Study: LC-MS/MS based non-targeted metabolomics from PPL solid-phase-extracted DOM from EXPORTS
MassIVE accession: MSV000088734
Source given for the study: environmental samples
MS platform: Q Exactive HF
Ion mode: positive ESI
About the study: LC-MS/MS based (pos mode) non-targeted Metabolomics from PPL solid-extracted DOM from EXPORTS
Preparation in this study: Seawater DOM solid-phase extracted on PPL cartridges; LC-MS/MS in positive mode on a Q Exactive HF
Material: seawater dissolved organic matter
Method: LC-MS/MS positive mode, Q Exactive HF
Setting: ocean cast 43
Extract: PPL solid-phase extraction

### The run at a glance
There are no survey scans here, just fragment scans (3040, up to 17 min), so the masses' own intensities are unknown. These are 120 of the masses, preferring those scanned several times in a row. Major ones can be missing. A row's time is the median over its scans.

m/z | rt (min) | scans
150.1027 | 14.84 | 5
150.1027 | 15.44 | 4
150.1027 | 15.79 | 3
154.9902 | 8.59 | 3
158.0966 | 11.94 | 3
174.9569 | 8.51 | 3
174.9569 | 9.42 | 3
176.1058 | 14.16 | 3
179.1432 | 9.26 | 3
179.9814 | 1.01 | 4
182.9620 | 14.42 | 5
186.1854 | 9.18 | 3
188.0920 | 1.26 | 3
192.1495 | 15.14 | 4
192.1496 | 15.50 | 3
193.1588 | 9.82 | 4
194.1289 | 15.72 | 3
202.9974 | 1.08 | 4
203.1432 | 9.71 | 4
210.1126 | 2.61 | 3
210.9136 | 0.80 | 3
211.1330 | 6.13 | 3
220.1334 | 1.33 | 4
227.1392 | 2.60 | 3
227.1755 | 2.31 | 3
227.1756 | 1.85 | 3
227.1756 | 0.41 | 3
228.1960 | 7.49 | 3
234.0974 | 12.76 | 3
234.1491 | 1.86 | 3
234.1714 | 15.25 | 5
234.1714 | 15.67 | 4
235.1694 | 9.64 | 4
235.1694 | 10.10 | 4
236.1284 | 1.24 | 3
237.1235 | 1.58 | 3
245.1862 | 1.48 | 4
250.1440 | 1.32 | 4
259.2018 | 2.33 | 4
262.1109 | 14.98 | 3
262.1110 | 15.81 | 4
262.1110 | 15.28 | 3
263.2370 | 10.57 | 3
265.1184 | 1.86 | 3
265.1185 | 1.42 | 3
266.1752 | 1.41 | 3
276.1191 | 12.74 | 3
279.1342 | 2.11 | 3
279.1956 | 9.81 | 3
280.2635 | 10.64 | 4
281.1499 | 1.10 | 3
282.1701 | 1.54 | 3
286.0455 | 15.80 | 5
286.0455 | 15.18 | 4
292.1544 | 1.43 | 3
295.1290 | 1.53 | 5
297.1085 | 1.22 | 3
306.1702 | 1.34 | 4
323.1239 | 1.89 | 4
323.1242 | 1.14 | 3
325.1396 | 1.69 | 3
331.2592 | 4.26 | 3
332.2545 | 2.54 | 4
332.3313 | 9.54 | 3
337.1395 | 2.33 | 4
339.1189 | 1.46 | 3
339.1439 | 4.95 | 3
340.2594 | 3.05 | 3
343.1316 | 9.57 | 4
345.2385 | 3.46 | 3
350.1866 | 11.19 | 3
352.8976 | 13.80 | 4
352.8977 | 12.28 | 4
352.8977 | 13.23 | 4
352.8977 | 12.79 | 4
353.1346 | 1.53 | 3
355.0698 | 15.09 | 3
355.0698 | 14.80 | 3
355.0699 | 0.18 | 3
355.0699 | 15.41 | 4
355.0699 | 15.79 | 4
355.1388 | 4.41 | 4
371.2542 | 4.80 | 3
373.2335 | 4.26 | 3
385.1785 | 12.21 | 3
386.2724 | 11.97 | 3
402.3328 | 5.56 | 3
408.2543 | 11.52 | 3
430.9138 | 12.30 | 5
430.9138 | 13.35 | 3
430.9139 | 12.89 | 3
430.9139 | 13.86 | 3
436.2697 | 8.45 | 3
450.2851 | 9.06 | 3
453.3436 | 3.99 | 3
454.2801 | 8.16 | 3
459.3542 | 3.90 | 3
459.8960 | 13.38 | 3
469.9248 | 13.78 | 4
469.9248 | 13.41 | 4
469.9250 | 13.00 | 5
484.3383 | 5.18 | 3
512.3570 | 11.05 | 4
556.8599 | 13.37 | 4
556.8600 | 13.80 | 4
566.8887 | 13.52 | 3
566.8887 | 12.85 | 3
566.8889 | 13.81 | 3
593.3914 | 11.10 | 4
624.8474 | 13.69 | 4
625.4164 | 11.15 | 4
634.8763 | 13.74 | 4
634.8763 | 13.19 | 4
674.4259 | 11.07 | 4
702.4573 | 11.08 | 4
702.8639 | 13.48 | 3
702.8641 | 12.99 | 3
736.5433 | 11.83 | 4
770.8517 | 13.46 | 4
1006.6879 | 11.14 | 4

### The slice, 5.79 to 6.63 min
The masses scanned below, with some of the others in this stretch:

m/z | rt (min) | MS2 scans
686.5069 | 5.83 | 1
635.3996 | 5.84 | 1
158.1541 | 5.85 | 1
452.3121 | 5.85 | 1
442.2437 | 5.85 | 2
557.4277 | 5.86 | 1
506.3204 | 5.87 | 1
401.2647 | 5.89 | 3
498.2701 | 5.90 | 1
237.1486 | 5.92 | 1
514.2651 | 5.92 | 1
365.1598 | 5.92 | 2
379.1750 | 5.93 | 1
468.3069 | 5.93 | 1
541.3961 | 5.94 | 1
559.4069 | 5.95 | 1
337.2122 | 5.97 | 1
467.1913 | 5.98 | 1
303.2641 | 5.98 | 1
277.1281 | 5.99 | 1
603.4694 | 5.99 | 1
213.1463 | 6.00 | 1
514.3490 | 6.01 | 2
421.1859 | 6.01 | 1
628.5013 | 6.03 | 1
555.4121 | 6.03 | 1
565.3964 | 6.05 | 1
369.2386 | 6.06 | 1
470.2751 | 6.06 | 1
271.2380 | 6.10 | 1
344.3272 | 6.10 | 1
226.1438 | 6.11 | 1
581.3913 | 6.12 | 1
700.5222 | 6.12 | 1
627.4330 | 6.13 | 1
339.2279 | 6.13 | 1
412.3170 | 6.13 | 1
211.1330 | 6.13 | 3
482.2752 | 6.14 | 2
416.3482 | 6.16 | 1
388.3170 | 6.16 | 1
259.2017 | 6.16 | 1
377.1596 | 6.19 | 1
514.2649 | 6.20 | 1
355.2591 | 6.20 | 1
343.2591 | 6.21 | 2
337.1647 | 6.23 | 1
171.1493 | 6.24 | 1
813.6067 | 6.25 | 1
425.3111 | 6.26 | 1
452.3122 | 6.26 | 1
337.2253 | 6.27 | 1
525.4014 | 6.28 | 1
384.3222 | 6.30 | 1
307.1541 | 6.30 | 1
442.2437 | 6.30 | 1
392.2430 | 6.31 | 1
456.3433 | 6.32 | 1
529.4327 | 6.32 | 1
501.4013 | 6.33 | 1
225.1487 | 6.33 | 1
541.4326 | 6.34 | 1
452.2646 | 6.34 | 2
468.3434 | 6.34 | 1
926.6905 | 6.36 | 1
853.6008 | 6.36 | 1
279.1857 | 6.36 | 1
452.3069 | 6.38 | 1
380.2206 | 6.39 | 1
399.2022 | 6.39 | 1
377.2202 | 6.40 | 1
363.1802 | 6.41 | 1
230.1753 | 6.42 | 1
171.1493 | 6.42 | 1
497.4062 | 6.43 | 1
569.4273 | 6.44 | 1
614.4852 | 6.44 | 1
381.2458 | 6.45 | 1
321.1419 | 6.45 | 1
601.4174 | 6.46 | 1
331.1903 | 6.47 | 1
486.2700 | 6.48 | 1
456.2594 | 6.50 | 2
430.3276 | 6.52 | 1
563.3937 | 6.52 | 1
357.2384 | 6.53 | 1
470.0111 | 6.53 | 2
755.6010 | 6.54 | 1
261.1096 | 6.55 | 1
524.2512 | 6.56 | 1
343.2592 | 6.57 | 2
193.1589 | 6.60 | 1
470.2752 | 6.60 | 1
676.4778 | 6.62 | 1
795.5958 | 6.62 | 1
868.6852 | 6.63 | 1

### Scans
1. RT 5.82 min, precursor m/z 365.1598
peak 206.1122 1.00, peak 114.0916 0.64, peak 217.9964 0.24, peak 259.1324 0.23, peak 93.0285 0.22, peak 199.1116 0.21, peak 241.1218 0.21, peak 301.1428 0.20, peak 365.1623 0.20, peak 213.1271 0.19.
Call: Best ion formula, uncertain: C19H25O7+. A better scan would help confirm this.

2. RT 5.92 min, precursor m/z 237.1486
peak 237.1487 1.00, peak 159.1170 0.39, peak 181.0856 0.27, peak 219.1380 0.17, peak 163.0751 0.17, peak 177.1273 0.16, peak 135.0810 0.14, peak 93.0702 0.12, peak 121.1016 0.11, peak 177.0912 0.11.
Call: Likely formula C14H20O3 ([M+H]+, ion C14H21O3+).
Peaks: 237.1487: C14H21O3+ (precursor) | 219.1380: C14H19O2+ (loss of H2O) | 181.0856: C10H13O3+ (loss of C4H8) | 177.1273: C12H17O+ (loss of C2H4O2) | 177.0912: C11H13O2+ (loss of C3H8O) | 163.0751: C10H11O2+ (loss of C4H10O) | 159.1170: C12H15+ (loss of C2H6O3) | 135.0810: C9H11O+ | 121.1016: C9H13+ | 93.0702: C7H9+

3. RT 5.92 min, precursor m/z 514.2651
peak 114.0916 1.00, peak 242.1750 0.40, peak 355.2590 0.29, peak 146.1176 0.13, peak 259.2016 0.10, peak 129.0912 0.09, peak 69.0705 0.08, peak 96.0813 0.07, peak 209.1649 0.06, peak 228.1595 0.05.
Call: Best ion formula, uncertain: C25H40NO10+. Another ion of the same compound would help confirm this.
Peaks: 242.1750: C13H24NO3+ | 228.1595: C12H22NO3+ | 146.1176: C7H16NO2+ | 129.0912: C7H13O2+ | 114.0916: C6H12NO+ | 96.0813: C6H10N+ | 69.0705: C5H9+

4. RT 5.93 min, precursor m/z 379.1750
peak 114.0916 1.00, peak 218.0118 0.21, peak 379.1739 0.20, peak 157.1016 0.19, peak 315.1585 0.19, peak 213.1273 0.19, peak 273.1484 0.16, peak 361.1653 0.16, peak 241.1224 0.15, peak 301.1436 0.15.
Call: Best ion formula, uncertain: C20H27O7+.
Peaks: 379.1739: C20H27O7+ (precursor) | 361.1653: C20H25O6+ (loss of H2O) | 301.1436: C18H21O4+ (loss of C2H6O3) | 241.1224: C16H17O2+ | 213.1273: C15H17O+ | 157.1016: C12H13+

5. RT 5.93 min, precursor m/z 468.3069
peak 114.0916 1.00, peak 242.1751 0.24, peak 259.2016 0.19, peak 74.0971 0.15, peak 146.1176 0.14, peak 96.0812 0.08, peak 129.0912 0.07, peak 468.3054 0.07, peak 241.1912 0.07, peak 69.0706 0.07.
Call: Likely formula C24H41N3O6 ([M+H]+, ion C24H42N3O6+). Class: Carboxylic acids and derivatives.
Peaks: 468.3054: C24H42N3O6+ (precursor) | 259.2016: C13H27N2O3+ | 242.1751: C13H24NO3+ | 241.1912: C13H25N2O2+ | 146.1176: C7H16NO2+ | 129.0912: C7H13O2+ | 114.0916: C6H12NO+ | 96.0812: C6H10N+ | 74.0971: C4H12N+ | 69.0706: C5H9+
Ranked candidates for C24H41N3O6 [M+H]+: 0.14 COC(=O)CCCCCNC(=O)CCCCCNC(=O)CCCCCN1C(=O)CC(C)C1=O (in silico) | 0.86 other

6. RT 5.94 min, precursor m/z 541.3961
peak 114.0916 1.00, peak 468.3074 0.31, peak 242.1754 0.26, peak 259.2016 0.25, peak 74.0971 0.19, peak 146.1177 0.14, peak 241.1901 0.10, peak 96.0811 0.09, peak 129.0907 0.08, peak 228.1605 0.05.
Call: Best ion formula, uncertain: C28H53N4O6+.
Peaks: 468.3074: C24H42N3O6+ (loss of C4H11N) | 259.2016: C13H27N2O3+ | 242.1754: C13H24NO3+ | 228.1605: C12H22NO3+ | 146.1177: C7H16NO2+ | 129.0907: C7H13O2+ | 114.0916: C6H12NO+ | 96.0811: C6H10N+ | 74.0971: C4H12N+

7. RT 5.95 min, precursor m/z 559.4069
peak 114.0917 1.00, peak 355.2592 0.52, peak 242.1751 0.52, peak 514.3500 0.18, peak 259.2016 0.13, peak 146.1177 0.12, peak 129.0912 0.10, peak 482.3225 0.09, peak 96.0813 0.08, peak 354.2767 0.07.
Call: Best ion formula, uncertain: C28H55N4O7+. This spectrum alone may not be enough to confirm it.
Peaks: 514.3500: C26H48N3O7+ (loss of C2H7N) | 354.2767: C19H36N3O3+ | 242.1751: C13H24NO3+ | 146.1177: C7H16NO2+ | 129.0912: C7H13O2+ | 114.0917: C6H12NO+ | 96.0813: C6H10N+

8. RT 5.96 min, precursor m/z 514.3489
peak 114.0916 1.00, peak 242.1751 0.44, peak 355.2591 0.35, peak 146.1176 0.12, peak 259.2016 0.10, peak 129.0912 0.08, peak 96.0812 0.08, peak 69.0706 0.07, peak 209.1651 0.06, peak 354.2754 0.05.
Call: [M+H]+ of C26H47N3O7, probably COC(=O)CCCCCNC(=O)CCCCCNC(=O)CCCCCNC(=O)CCCCC(=O)OC. Class: Fatty Acyls.
Peaks: 259.2016: C13H27N2O3+ | 242.1751: C13H24NO3+ | 209.1651: C12H21N2O+ | 146.1176: C7H16NO2+ | 129.0912: C7H13O2+ | 114.0916: C6H12NO+ | 96.0812: C6H10N+ | 69.0706: C5H9+
Ranked candidates for C26H47N3O7 [M+H]+: 0.73 COC(=O)CCCCCNC(=O)CCCCCNC(=O)CCCCCNC(=O)CCCCC(=O)OC | 0.27 other

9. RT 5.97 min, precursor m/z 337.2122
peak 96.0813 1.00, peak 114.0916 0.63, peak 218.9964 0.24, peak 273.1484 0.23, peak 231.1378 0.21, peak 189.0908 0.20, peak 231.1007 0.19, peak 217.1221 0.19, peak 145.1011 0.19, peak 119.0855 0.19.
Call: Small ions: 119.0855 C9H11+, 114.0916 C6H12NO+, 96.0813 C6H10N+. Tentative formulas, best first: C18H29N2O4+, score 0.23.

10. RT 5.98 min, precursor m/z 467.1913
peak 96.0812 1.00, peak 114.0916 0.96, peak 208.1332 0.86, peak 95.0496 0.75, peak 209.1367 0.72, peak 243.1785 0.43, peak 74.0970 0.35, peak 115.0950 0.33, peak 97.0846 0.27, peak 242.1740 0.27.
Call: Small ions: 114.0916 C6H12NO+, 96.0812 C6H10N+, 95.0496 C6H7O+, 74.0970 C4H12N+.

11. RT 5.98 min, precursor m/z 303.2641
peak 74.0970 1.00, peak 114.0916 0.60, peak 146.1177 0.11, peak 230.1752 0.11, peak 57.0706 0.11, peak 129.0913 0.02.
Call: Best ion formula, uncertain: C16H35N2O3+. A better scan would help confirm this.
Peaks: 230.1752: C12H24NO3+ (loss of C4H11N) | 146.1177: C7H16NO2+ | 114.0916: C6H12NO+ | 74.0970: C4H12N+ | 57.0706: C4H9+

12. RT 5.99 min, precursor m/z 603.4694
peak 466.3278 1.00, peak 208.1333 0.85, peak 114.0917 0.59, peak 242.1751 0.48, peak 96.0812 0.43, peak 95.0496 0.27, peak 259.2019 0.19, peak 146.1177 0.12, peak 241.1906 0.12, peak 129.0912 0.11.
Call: Small ions: 146.1177 C7H16NO2+, 129.0912 C7H13O2+, 114.0917 C6H12NO+, 96.0812 C6H10N+, 95.0496 C6H7O+.

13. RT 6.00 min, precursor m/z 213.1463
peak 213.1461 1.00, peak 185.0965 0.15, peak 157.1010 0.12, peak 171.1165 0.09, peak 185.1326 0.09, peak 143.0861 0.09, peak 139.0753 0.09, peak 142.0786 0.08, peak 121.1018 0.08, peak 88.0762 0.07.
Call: Ion formula C10H22NaO3+; adduct and structure open. Another ion of the same compound would help confirm this.

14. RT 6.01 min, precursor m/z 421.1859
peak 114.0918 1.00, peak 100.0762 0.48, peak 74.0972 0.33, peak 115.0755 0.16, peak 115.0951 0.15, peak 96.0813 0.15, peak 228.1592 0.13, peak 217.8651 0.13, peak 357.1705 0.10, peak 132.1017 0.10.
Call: Ion formula C22H29O8+; adduct and structure open. A better scan would help confirm this. Much of the strong signal is not assigned to this ion.

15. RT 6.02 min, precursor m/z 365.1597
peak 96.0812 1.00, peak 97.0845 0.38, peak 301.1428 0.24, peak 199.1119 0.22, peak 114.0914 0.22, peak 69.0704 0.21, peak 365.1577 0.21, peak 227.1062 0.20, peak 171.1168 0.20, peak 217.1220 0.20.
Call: Best ion formula, uncertain: C19H25O7+.

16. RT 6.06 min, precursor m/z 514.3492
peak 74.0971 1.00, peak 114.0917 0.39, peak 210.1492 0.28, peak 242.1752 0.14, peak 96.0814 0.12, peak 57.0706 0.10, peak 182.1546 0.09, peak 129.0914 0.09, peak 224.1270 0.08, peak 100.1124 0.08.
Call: [M+H]+ of C26H47N3O7; a weak lead is COC(=O)CCCCCNC(=O)CCCCCNC(=O)CCCCCNC(=O)CCCCC(=O)OC or something close to it. Class: Fatty Acyls.
Peaks: 242.1752: C13H24NO3+ | 210.1492: C12H20NO2+ | 182.1546: C11H20NO+ | 129.0914: C7H13O2+ | 114.0917: C6H12NO+ | 100.1124: C6H14N+ | 96.0814: C6H10N+ | 74.0971: C4H12N+ | 57.0706: C4H9+
Ranked candidates for C26H47N3O7 [M+H]+: 0.35 COC(=O)CCCCCNC(=O)CCCCCNC(=O)CCCCCNC(=O)CCCCC(=O)OC | 0.65 other

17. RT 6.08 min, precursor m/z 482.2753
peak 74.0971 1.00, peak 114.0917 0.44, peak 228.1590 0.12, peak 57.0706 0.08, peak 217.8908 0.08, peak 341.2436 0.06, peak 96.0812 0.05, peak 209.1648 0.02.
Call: Small ions: 114.0917 C6H12NO+, 74.0971 C4H12N+, 57.0706 C4H9+.

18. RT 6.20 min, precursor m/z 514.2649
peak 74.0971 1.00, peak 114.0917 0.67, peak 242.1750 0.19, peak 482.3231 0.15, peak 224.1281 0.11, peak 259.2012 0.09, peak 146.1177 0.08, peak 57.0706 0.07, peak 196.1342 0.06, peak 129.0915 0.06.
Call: Small ions: 146.1177 C7H16NO2+, 129.0915 C7H13O2+, 114.0917 C6H12NO+, 74.0971 C4H12N+.

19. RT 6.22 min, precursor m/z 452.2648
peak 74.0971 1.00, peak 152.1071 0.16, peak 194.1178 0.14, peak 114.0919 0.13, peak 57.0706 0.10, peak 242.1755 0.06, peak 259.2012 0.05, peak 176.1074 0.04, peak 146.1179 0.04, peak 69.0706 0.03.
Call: Tentative formulas, best first: C24H38NO7+, score 0.78. If C24H38NO7+: assigned ions: 242.1755 C13H24NO3+, 194.1178 C11H16NO2+, 176.1074 C11H14NO+, 152.1071 C9H14NO+, 57.0706 C4H9+.

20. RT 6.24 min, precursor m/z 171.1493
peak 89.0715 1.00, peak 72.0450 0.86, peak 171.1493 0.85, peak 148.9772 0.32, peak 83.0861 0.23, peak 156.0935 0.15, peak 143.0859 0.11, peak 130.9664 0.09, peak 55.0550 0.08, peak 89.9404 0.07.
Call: Tentatively 3-Cyclohexyl-1,1-dimethylurea, CN(C)C(=O)NC1CCCCC1 (C9H18N2O, [M+H]+).
Peaks: 171.1493: C9H19N2O+ (precursor) | 89.0715: C3H9N2O+ (loss of C6H10) | 83.0861: C6H11+ (loss of C3H8N2O) | 72.0450: C3H6NO+ (loss of C6H13N) | 55.0550: C4H7+
Ranked candidates for C9H18N2O [M+H]+: 0.55 3-Cyclohexyl-1,1-dimethylurea, CN(C)C(=O)NC1CCCCC1 | 0.45 other

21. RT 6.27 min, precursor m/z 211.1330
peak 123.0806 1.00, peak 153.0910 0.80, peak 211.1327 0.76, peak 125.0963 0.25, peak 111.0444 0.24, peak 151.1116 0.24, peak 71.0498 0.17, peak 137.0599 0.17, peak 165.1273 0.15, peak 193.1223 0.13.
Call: Likely formula C12H18O3 ([M+H]+, ion C12H19O3+).
Peaks: 211.1327: C12H19O3+ (precursor) | 193.1223: C12H17O2+ (loss of H2O) | 165.1273: C11H17O+ (loss of CH2O2) | 153.0910: C9H13O2+ (loss of C3H6O) | 151.1116: C10H15O+ (loss of C2H4O2) | 137.0599: C8H9O2+ (loss of C4H10O) | 125.0963: C8H13O+ (loss of C4H6O2) | 123.0806: C8H11O+ (loss of C4H8O2) | 111.0444: C6H7O2+ | 71.0498: C4H7O+

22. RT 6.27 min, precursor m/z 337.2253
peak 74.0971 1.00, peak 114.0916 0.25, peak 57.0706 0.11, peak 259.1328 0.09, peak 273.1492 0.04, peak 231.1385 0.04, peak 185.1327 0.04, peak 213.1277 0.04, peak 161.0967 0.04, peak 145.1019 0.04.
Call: Small ions: 114.0916 C6H12NO+, 74.0971 C4H12N+.

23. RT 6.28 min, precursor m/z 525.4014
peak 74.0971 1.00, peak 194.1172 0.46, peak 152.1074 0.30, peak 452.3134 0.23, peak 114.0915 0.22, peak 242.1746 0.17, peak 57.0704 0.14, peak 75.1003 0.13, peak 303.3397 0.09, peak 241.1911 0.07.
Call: Small ions: 152.1074 C9H14NO+, 114.0915 C6H12NO+, 74.0971 C4H12N+, 57.0704 C4H9+. Tentative formulas, best first: C28H53N4O5+, score 0.14.

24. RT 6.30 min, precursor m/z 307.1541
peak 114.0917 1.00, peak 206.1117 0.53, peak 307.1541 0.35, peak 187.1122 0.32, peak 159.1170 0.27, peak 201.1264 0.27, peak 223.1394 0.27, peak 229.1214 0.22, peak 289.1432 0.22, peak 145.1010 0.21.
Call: Likely formula C17H22O5 ([M+H]+, ion C17H23O5+).
Peaks: 307.1541: C17H23O5+ (precursor) | 187.1122: C13H15O+ | 159.1170: C12H15+ | 145.1010: C11H13+

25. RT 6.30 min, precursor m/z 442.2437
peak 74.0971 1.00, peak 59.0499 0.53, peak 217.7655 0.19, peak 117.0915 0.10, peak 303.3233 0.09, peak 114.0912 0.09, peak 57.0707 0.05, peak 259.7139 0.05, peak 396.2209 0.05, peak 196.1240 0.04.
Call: Small ions: 117.0915 C6H13O2+, 74.0971 C4H12N+.

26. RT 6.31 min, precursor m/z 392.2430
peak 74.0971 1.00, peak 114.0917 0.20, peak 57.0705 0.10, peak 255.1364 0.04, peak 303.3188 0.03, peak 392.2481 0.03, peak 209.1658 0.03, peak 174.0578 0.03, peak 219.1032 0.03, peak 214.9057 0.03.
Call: Small ions: 114.0917 C6H12NO+, 74.0971 C4H12N+, 57.0705 C4H9+.

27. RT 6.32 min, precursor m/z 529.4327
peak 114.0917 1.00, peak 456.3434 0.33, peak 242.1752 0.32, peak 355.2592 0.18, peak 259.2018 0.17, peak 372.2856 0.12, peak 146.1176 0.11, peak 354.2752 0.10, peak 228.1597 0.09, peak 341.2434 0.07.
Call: Small ions: 146.1176 C7H16NO2+, 114.0917 C6H12NO+.

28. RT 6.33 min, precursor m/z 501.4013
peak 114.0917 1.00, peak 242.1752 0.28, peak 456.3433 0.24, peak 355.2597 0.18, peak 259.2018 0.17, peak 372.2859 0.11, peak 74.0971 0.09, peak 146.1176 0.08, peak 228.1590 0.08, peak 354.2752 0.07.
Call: Small ions: 114.0917 C6H12NO+, 74.0971 C4H12N+. Tentative formulas, best first: C26H53N4O5+, score 0.10.

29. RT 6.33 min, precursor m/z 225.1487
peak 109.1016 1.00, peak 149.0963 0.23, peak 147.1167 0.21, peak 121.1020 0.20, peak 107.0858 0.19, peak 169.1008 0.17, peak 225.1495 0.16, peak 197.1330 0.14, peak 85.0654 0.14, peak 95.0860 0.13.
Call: Likely formula C13H20O3 ([M+H]+, ion C13H21O3+).
Peaks: 225.1495: C13H21O3+ (precursor) | 149.0963: C10H13O+ (loss of C3H8O2) | 147.1167: C11H15+ (loss of C2H6O3) | 121.1020: C9H13+ | 109.1016: C8H13+ | 107.0858: C8H11+ | 95.0860: C7H11+ | 85.0654: C5H9O+

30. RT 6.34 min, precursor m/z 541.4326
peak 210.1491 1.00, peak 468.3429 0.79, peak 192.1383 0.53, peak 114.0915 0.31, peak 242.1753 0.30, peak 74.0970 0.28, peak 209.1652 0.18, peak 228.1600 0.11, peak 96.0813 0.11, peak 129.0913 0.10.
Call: Small ions: 129.0913 C7H13O2+, 114.0915 C6H12NO+, 96.0813 C6H10N+, 74.0970 C4H12N+.

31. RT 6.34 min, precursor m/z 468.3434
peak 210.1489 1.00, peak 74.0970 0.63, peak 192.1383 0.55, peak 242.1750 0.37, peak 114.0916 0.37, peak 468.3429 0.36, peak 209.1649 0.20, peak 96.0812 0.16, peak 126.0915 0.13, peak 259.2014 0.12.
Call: Best ion formula, uncertain: C25H46N3O5+.
Peaks: 468.3429: C25H46N3O5+ (precursor) | 242.1750: C13H24NO3+ | 210.1489: C12H20NO2+ | 209.1649: C12H21N2O+ | 192.1383: C12H18NO+ | 126.0915: C7H12NO+ | 114.0916: C6H12NO+ | 96.0812: C6H10N+ | 74.0970: C4H12N+

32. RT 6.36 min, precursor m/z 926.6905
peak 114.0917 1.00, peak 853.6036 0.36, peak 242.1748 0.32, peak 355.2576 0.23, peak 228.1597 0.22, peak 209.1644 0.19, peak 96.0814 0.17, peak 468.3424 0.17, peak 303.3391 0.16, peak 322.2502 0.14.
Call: Small ions: 114.0917 C6H12NO+, 96.0814 C6H10N+.

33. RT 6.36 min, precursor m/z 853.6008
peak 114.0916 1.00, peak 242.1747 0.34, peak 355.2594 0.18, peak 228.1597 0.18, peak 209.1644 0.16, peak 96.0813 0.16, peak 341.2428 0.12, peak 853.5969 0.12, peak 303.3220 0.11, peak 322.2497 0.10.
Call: Small ions: 114.0916 C6H12NO+, 96.0813 C6H10N+.

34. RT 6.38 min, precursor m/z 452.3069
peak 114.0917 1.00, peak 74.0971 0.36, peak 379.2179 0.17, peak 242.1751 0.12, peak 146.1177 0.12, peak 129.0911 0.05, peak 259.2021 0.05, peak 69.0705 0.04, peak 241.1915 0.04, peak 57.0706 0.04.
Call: Small ions: 146.1177 C7H16NO2+, 129.0911 C7H13O2+, 114.0917 C6H12NO+, 74.0971 C4H12N+.

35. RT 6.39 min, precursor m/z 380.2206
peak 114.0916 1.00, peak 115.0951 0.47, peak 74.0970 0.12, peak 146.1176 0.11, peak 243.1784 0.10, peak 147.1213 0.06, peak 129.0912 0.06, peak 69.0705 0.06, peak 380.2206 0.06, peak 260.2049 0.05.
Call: Small ions: 129.0912 C7H13O2+, 114.0916 C6H12NO+, 74.0970 C4H12N+, 69.0705 C5H9+.

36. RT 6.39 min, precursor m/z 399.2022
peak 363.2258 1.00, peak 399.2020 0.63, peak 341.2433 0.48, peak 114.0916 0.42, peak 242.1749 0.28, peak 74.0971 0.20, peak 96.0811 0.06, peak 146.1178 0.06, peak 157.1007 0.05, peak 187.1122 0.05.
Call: Best ion formula, uncertain: C18H33ClN2NaO4+.
Peaks: 399.2020: C18H33ClN2NaO4+ (precursor) | 363.2258: C18H32N2NaO4+ (loss of HCl) | 187.1122: C13H15O+ | 146.1178: C7H16NO2+ | 114.0916: C6H12NO+ | 96.0811: C6H10N+ | 74.0971: C4H12N+

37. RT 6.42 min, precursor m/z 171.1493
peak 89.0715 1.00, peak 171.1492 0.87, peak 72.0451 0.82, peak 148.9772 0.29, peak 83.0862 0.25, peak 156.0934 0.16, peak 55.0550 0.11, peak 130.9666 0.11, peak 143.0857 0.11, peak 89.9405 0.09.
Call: Tentatively 3-Cyclohexyl-1,1-dimethylurea, CN(C)C(=O)NC1CCCCC1 (C9H18N2O, [M+H]+).
Peaks: 171.1492: C9H19N2O+ (precursor) | 89.0715: C3H9N2O+ (loss of C6H10) | 83.0862: C6H11+ (loss of C3H8N2O) | 72.0451: C3H6NO+ (loss of C6H13N) | 55.0550: C4H7+
Ranked candidates for C9H18N2O [M+H]+: 0.55 3-Cyclohexyl-1,1-dimethylurea, CN(C)C(=O)NC1CCCCC1 | 0.45 other

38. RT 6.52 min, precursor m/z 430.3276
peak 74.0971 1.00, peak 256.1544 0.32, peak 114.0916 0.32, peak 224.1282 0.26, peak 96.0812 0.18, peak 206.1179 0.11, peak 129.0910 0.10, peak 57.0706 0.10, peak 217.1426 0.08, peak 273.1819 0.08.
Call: Small ions: 114.0916 C6H12NO+, 96.0812 C6H10N+, 74.0971 C4H12N+.

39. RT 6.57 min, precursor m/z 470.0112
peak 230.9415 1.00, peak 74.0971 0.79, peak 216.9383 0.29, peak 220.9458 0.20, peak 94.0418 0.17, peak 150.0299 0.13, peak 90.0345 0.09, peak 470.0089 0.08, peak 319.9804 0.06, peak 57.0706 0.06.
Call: Small ions: 150.0299 C6H4N3O2+, 90.0345 C6H4N+, 74.0971 C4H12N+.

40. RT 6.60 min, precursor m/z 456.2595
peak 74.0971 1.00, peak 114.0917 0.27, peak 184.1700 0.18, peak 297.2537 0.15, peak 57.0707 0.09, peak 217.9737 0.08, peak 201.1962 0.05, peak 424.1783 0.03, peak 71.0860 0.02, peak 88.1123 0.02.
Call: Small ions: 114.0917 C6H12NO+, 74.0971 C4H12N+.

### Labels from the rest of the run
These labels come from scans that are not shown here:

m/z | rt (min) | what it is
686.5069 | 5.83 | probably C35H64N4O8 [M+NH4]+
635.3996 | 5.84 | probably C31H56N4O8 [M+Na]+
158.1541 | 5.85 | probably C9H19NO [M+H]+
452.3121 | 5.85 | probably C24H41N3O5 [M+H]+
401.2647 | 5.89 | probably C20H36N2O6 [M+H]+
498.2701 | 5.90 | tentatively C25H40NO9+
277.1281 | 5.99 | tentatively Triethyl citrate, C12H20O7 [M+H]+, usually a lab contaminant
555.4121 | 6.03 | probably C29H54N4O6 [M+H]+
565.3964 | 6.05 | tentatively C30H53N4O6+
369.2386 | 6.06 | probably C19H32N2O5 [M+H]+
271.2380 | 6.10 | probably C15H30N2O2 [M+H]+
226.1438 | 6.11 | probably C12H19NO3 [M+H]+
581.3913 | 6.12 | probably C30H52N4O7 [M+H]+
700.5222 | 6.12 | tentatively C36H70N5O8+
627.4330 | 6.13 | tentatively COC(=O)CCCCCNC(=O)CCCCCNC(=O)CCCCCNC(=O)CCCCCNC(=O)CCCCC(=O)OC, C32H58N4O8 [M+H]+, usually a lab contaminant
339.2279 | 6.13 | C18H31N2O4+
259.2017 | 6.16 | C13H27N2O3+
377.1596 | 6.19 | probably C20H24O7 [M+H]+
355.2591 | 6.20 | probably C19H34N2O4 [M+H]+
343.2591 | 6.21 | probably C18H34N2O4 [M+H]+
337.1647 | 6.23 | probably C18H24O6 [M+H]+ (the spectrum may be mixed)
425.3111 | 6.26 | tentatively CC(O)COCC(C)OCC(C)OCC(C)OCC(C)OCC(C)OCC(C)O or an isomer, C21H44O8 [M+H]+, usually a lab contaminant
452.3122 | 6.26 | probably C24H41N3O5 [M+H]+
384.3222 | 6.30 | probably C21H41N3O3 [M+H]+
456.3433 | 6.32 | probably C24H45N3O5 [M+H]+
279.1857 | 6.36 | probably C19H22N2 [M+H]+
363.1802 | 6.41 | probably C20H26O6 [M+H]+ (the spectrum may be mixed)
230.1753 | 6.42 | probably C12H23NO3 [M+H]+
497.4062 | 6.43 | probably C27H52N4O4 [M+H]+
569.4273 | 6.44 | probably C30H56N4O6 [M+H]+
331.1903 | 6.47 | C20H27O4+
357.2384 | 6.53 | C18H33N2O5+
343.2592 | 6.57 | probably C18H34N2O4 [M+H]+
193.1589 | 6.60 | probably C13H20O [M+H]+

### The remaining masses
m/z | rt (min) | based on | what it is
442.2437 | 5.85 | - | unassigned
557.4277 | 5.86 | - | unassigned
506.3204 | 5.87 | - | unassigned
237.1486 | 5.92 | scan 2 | probably C14H20O3 [M+H]+
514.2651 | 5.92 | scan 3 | tentatively C25H40NO10+
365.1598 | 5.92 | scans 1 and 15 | tentatively C19H25O7+
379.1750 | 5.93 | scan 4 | tentatively C20H27O7+
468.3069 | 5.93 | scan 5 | probably C24H41N3O6 [M+H]+
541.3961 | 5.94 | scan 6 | tentatively C28H53N4O6+
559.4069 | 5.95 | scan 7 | tentatively C28H55N4O7+
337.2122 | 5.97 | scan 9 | unassigned
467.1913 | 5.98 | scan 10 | unassigned
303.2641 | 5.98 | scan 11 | tentatively C16H35N2O3+
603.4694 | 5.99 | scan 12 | unassigned
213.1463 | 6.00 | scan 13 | probably C10H22NaO3+
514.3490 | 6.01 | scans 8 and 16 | likely COC(=O)CCCCCNC(=O)CCCCCNC(=O)CCCCCNC(=O)CCCCC(=O)OC, C26H47N3O7 [M+H]+, usually a lab contaminant
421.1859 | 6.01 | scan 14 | probably C22H29O8+ (the spectrum may be mixed)
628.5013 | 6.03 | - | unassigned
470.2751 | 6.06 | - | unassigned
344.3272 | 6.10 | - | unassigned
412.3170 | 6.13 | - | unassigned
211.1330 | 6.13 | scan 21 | probably C12H18O3 [M+H]+
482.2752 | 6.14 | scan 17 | unassigned
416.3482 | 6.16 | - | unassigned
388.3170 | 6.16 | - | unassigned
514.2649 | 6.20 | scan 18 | unassigned
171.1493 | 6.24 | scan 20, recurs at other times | tentatively 3-Cyclohexyl-1,1-dimethylurea, C9H18N2O [M+H]+ (perhaps background, or a peak's tail)
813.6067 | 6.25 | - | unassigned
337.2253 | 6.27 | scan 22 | unassigned
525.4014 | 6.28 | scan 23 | unassigned
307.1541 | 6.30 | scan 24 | probably C17H22O5 [M+H]+
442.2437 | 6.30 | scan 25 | unassigned
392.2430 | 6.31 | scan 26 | unassigned
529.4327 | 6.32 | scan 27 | unassigned
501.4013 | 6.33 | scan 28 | unassigned
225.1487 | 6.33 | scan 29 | probably C13H20O3 [M+H]+
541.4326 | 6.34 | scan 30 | unassigned
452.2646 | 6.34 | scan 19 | unassigned
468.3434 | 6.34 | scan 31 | tentatively C25H46N3O5+
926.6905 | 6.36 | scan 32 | unassigned
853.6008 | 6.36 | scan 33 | unassigned
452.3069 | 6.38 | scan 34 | unassigned
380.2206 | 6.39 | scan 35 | unassigned
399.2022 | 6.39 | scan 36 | tentatively C18H33ClN2NaO4+
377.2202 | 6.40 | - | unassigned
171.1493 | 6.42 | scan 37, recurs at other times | tentatively 3-Cyclohexyl-1,1-dimethylurea, C9H18N2O [M+H]+ (perhaps background, or a peak's tail)
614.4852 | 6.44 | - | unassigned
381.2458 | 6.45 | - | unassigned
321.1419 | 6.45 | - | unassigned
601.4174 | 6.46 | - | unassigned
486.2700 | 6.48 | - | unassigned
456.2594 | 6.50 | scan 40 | unassigned
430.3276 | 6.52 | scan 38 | unassigned
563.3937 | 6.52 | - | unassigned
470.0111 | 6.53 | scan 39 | unassigned
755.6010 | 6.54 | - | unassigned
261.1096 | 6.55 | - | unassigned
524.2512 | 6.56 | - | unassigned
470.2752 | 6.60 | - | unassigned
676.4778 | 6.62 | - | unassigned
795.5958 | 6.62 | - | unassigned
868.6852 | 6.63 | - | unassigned